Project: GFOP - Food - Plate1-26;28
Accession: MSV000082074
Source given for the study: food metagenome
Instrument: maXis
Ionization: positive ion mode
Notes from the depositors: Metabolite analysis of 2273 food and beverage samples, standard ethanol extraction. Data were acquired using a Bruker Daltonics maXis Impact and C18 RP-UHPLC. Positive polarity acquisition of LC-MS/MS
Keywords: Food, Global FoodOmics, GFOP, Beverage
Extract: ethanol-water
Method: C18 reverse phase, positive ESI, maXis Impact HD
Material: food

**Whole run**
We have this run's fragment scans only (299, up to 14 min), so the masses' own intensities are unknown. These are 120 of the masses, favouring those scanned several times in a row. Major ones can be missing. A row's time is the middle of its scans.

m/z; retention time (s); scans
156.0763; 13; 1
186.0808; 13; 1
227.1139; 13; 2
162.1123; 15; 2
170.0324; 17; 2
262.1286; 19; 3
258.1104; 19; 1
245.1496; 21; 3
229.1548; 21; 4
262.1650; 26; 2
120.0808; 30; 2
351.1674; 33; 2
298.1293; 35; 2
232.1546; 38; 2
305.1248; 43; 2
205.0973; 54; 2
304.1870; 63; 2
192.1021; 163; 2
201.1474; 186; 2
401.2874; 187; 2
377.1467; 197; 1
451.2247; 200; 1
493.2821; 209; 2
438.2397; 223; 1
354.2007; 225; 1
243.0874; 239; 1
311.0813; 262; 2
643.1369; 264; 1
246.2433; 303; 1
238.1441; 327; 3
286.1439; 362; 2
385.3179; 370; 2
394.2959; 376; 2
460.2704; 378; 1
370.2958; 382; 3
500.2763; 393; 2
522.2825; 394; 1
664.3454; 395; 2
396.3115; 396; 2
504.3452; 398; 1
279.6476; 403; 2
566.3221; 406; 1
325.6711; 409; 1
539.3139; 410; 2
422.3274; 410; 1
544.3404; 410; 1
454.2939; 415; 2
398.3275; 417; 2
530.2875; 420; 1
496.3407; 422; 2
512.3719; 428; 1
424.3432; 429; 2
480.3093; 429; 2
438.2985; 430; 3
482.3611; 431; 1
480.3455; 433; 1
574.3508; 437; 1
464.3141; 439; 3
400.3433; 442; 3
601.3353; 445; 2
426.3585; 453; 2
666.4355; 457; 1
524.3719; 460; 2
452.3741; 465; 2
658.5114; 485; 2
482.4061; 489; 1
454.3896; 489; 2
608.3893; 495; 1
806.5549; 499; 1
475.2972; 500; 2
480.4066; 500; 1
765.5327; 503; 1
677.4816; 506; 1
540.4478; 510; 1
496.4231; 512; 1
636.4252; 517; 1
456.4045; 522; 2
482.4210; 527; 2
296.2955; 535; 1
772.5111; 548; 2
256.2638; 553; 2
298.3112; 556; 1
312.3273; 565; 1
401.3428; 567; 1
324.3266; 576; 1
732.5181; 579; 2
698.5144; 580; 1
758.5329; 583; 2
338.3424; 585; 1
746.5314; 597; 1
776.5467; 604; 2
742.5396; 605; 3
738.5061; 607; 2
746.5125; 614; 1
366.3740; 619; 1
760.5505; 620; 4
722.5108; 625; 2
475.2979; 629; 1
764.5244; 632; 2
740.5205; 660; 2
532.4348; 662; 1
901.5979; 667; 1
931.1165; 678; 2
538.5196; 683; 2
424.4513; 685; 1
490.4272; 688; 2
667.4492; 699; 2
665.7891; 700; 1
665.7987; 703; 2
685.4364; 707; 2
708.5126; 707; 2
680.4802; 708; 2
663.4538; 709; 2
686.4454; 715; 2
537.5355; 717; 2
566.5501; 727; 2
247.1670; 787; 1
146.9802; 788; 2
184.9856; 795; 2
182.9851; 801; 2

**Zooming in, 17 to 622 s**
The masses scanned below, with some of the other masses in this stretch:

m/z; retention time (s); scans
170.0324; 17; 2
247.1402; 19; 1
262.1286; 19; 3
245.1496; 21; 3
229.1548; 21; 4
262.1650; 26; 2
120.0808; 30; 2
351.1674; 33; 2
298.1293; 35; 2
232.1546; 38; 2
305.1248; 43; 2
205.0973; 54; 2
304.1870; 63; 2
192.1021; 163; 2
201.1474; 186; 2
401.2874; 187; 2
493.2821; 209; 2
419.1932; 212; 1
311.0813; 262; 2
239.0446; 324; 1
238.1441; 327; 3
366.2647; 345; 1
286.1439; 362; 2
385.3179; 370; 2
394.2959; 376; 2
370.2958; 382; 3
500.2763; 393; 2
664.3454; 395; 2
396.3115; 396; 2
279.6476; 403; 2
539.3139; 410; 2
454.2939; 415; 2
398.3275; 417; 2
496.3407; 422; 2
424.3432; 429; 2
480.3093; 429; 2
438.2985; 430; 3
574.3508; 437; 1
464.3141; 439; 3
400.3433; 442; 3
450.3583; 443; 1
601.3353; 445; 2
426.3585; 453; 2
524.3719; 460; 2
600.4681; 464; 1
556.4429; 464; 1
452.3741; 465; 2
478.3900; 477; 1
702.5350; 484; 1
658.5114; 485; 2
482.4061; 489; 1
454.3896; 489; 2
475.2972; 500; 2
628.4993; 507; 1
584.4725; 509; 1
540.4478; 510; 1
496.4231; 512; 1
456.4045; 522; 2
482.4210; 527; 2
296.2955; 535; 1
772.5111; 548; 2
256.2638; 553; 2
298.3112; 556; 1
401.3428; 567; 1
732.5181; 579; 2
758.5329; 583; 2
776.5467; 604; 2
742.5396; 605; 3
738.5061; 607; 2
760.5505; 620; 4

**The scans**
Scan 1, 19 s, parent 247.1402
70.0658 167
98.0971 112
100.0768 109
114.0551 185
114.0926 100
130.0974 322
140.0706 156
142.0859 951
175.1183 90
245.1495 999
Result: Tentative composition C9H19N4O4+. Confidence 0.62. Class: Carboxylic acids and derivatives.
Possible structures for C9H18N4O4 [M+H]+ (probability):
Octopine, CC(NC(CCCNC(=N)N)C(=O)O)C(=O)O, p=0.18
something else, p=0.82
Peak formulas, by exact mass:
175.1183 C6H15N4O2+
142.0859 C7H12NO2+
140.0706 C7H10NO2+
130.0974 C5H12N3O+
114.0551 C5H8NO2+
98.0971 C6H12N+
70.0658 C4H8N+

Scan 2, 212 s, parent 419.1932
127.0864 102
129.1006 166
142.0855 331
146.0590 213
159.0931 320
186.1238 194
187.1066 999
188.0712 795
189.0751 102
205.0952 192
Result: Composition C20H27N4O6+; not identified further. Confidence 1.00. Class: Polypeptides.
Peak formulas, by exact mass:
188.0712 C11H10NO2+
186.1238 C8H16N3O2+
146.0590 C7H6N4+•
142.0855 C7H12NO2+
127.0864 C6H11N2O+

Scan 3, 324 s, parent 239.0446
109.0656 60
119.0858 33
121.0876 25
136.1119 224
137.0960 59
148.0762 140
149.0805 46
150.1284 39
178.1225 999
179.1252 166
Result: Unassigned.

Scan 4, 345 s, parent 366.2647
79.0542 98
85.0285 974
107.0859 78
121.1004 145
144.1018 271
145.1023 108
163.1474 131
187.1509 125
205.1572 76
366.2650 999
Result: A weak lead: CAR 14:3, C21H35NO4, [M+H]+. Confidence 0.62.
Peak formulas, by exact mass:
366.2650 precursor
163.1474 C12H19+
144.1018 C7H14NO2+
121.1004 C9H13+
107.0859 C8H11+
85.0285 C4H5O2+
79.0542 C6H7+

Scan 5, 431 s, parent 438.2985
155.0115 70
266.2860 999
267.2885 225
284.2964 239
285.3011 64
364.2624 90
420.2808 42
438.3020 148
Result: Composition C21H45NO6P+; not identified further. This scan alone may not settle the call.

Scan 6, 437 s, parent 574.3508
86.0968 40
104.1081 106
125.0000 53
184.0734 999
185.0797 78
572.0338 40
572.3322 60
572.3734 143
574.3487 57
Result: Tentative composition C29H53NO8P+.
Peak formulas, by exact mass:
574.3487 precursor
184.0734 C5H15NO4P+
125.0000 C2H6O4P+

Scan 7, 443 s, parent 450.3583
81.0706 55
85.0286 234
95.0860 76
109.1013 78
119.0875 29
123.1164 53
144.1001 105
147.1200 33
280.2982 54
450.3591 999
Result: Composition C27H48NO4+; not identified further. This scan alone may not settle the call. Confidence 0.97.
Peak formulas, by exact mass:
450.3591 precursor
123.1164 C9H15+
109.1013 C8H13+
95.0860 C7H11+
85.0286 C4H5O2+
81.0706 C6H9+

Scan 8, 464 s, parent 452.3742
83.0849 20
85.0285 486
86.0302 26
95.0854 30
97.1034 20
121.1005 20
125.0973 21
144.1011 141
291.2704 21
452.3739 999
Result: Composition C27H50NO4+; not identified further. This scan alone may not settle the call. Confidence 0.98.
Peak formulas, by exact mass:
452.3739 precursor
144.1011 C7H14NO2+
121.1005 C9H13+
95.0854 C7H11+
85.0285 C4H5O2+
83.0849 C6H11+

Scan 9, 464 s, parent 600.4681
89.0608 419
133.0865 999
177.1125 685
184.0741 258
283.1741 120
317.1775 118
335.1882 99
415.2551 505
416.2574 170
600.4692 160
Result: [M+NH4]+ of C30H62O10; probably Polidocanol, CCCCCCCCCCCCOCCOCCOCCOCCOCCOCCOCCOCCOCCO or a near isomer. Confidence 0.71.
Peak formulas, by exact mass:
600.4692 precursor
415.2551 C18H39O10+
283.1741 C12H27O7+
177.1125 C8H17O4+
133.0865 C6H13O3+

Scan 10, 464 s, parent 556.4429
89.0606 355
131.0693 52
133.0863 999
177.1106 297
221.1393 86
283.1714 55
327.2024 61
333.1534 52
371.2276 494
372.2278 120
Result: [M+NH4]+ of C28H58O9; probably Octaethylene glycol monododecyl ether, CCCCCCCCCCCCOCCOCCOCCOCCOCCOCCOCCOCCO or a near isomer. Confidence 0.70. Class: Organooxygen compounds. This scan alone may not settle the call.
Peak formulas, by exact mass:
371.2276 C16H35O9+
327.2024 C14H31O8+
221.1393 C10H21O5+
133.0863 C6H13O3+
131.0693 C6H11O3+
89.0606 C4H9O2+

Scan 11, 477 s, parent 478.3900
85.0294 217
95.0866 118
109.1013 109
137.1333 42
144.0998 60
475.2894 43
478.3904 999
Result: Low-mass fragments fit 137.1333 C10H17+, 109.1013 C8H13+.

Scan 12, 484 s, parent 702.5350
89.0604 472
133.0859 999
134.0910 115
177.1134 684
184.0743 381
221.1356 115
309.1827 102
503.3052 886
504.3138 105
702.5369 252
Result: Low-mass fragments fit 133.0859 C6H13O3+, 89.0604 C4H9O2+. Commonly read as 133.0859 (polyethylene glycol unit), 89.0604 (polyethylene glycol unit), though other structures fit.

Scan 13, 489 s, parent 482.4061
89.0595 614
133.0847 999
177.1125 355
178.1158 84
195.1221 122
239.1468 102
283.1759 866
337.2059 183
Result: C25H56NO7+; most likely C25H52O7 as [M+NH4]+. No structure assigned. Confidence 0.87. Class: Organooxygen compounds.
Possible structures for C25H52O7 [M+NH4]+ (probability):
CCCCCCCCCCCCCOCCOCCOCCOCCOCCOCCO, p=0.24
CCCCCCCCCCCC(C)OCCOCCOCCOCCOCCOCCO (in silico), p=0.08
something else, p=0.68
Peak formulas, by exact mass:
283.1759 C12H27O7+
195.1221 C8H19O5+

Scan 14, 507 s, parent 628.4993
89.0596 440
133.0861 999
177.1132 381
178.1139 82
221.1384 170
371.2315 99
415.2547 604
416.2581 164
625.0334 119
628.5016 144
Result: C32H70NO10+; most likely C32H66O10 as [M+NH4]+. No structure assigned. Confidence 0.76. Class: Organooxygen compounds.
Possible structures for C32H66O10 [M+NH4]+ (probability):
CCCCCCCCCCCCCCOCCOCCOCCOCCOCCOCCOCCOCCOCCO, p=0.29
CCCCCCCCCCCCC(C)OCCOCCOCCOCCOCCOCCOCCOCCOCCO (in silico), p=0.04
something else, p=0.67
Peak formulas, by exact mass:
628.5016 precursor
415.2547 C18H39O10+
221.1384 C10H21O5+
133.0861 C6H13O3+
89.0596 C4H9O2+

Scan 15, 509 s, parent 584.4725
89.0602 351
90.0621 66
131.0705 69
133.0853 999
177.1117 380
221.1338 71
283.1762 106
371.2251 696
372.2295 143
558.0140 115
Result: Tentative composition C30H66NO9+. Confidence 0.66. Class: Organooxygen compounds.
Possible structures for C30H62O9 [M+NH4]+ (probability):
CCCCCCCCCCCCCCOCCOCCOCCOCCOCCOCCOCCOCCO, p=0.47
something else, p=0.53
Peak formulas, by exact mass:
283.1762 C12H27O7+
177.1117 C8H17O4+
133.0853 C6H13O3+
131.0705 C6H11O3+
89.0602 C4H9O2+

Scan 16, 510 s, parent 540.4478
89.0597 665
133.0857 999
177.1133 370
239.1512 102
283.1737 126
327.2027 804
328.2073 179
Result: [M+NH4]+ of C28H58O8; a weak lead is CCCCCCCCCCCCCCOCCOCCOCCOCCOCCOCCOCCO or something close to it. Confidence 0.59. Class: Organooxygen compounds.
Peak formulas, by exact mass:
327.2027 C14H31O8+
239.1512 C13H21NO3+•

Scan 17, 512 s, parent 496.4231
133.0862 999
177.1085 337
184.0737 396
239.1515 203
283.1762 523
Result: Low-mass fragments fit 133.0862 C6H13O3+. Commonly read as 133.0862 (polyethylene glycol unit), though other structures fit.

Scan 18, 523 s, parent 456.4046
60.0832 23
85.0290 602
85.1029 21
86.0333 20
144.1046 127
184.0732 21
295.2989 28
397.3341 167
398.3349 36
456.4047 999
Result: Tentative composition C27H54NO4+. This scan alone may not settle the call. Confidence 0.74.
Peak formulas, by exact mass:
456.4047 precursor
295.2989 C20H39O+
85.0290 C4H5O2+

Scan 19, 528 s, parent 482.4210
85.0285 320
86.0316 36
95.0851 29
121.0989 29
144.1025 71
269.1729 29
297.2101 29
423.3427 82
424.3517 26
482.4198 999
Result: Composition C29H56NO4+; not identified further. This scan alone may not settle the call. Confidence 0.98.
Peak formulas, by exact mass:
482.4198 precursor
144.1025 C7H14NO2+
95.0851 C7H11+
85.0285 C4H5O2+

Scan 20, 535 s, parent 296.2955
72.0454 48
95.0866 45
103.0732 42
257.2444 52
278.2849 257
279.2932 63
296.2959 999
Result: C19H38NO+; most likely C19H37NO as [M+H]+. No structure assigned. Confidence 0.75.
Peak formulas, by exact mass:
296.2959 precursor
278.2849 C19H36N+
72.0454 C3H6NO+

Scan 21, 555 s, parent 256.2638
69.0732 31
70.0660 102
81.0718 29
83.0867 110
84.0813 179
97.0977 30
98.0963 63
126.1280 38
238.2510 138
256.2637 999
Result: Composition C16H34NO+; not identified further. This scan alone may not settle the call.

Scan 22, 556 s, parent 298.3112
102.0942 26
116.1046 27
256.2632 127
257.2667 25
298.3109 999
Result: C19H40NO+; most likely C19H39NO as [M+H]+. No structure assigned. This scan alone may not settle the call. Confidence 0.92.
Peak formulas, by exact mass:
298.3109 precursor
256.2632 C16H34NO+

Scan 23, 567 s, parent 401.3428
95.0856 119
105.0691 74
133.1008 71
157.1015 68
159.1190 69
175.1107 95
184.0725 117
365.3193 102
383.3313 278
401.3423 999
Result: Precursor loses H2O to 383.3313. Low-mass fragments fit 157.1015 C12H13+, 133.1008 C10H13+, 95.0856 C7H11+.

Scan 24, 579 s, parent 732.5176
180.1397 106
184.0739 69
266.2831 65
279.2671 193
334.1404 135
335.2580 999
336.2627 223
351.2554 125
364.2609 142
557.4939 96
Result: C39H75NO9P+; most likely C39H74NO9P as [M+H]+. No structure assigned. Confidence 0.78.
Peak formulas, by exact mass:
557.4939 C37H65O3+
364.2609 C18H39NO4P+
351.2554 C24H33NO+•
335.2580 C21H35O3+
334.1404 C14H25NO6P+
279.2671 C19H35O+
266.2831 C18H36N+
184.0739 C5H15NO4P+

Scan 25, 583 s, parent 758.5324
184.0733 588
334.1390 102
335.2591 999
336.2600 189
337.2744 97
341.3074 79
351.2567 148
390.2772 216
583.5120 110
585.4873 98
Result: A weak lead: PS O-35:3, C41H76NO9P, [M+H]+. Confidence 0.57.
Peak formulas, by exact mass:
585.4873 C38H65O4+
390.2772 C20H41NO4P+
351.2567 C24H33NO+•
337.2744 C21H37O3+
335.2591 C21H35O3+
184.0733 C5H15NO4P+

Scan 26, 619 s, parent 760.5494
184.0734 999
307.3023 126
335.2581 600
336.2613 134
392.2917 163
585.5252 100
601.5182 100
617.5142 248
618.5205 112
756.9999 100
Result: No confident match or formula.

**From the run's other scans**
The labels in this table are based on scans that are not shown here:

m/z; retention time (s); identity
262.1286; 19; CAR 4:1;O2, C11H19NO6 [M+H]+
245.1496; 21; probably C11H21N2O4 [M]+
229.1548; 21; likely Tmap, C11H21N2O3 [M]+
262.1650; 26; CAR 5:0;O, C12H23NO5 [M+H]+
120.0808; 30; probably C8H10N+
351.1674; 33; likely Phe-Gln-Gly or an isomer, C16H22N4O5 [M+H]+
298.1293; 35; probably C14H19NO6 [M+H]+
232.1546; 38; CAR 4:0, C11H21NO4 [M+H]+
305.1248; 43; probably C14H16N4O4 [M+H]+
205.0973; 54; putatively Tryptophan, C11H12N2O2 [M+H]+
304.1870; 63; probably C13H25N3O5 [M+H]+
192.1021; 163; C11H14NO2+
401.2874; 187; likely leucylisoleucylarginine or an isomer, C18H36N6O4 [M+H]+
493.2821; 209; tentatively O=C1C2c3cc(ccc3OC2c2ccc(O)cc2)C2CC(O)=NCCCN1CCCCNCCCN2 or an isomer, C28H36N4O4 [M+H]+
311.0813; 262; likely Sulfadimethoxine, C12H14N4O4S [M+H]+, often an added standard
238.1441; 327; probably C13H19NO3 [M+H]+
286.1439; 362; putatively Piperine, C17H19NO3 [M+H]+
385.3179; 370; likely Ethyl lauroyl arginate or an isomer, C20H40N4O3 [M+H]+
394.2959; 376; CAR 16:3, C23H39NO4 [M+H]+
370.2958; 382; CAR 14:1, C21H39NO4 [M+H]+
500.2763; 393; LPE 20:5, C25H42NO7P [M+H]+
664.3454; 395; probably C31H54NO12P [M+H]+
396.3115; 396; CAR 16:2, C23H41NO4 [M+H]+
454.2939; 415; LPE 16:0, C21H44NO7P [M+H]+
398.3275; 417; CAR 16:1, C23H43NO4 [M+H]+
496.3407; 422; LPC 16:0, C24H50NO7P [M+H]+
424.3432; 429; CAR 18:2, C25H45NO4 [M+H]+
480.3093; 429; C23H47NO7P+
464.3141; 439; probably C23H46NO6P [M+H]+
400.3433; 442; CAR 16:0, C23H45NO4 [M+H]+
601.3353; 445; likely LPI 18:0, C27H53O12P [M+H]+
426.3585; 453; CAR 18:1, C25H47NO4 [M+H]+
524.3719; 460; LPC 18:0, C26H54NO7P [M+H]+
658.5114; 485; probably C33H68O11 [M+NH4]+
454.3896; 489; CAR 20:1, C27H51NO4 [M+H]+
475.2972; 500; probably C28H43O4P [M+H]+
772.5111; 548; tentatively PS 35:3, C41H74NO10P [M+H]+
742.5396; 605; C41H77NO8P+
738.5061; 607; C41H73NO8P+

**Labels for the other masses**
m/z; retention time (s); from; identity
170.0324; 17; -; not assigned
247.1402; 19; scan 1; tentatively C9H19N4O4+
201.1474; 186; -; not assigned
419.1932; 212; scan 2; C20H27N4O6+
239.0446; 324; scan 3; not assigned
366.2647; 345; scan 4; tentatively CAR 14:3, C21H35NO4 [M+H]+
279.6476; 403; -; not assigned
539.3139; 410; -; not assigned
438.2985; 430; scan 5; probably C21H45NO6P+
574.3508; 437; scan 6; tentatively C29H53NO8P+
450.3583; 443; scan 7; probably C27H48NO4+
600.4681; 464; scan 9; likely Polidocanol or an isomer, C30H62O10 [M+NH4]+, usually a lab contaminant
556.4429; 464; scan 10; likely Octaethylene glycol monododecyl ether or an isomer, C28H58O9 [M+NH4]+, usually a lab contaminant
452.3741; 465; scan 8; probably C27H50NO4+
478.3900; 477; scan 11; not assigned
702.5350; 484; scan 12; not assigned
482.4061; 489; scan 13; probably C25H52O7 [M+NH4]+
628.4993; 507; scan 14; probably C32H66O10 [M+NH4]+
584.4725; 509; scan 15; tentatively C30H66NO9+
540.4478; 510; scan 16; tentatively CCCCCCCCCCCCCCOCCOCCOCCOCCOCCOCCOCCO or an isomer, C28H58O8 [M+NH4]+, usually a lab contaminant
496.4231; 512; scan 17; not assigned
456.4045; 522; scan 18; tentatively C27H54NO4+
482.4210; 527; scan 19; probably C29H56NO4+
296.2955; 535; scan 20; probably C19H37NO [M+H]+
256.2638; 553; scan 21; probably C16H34NO+
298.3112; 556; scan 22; probably C19H39NO [M+H]+
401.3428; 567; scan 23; not assigned
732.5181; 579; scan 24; probably C39H74NO9P [M+H]+
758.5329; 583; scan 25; tentatively PS O-35:3, C41H76NO9P [M+H]+
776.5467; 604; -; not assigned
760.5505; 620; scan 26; not assigned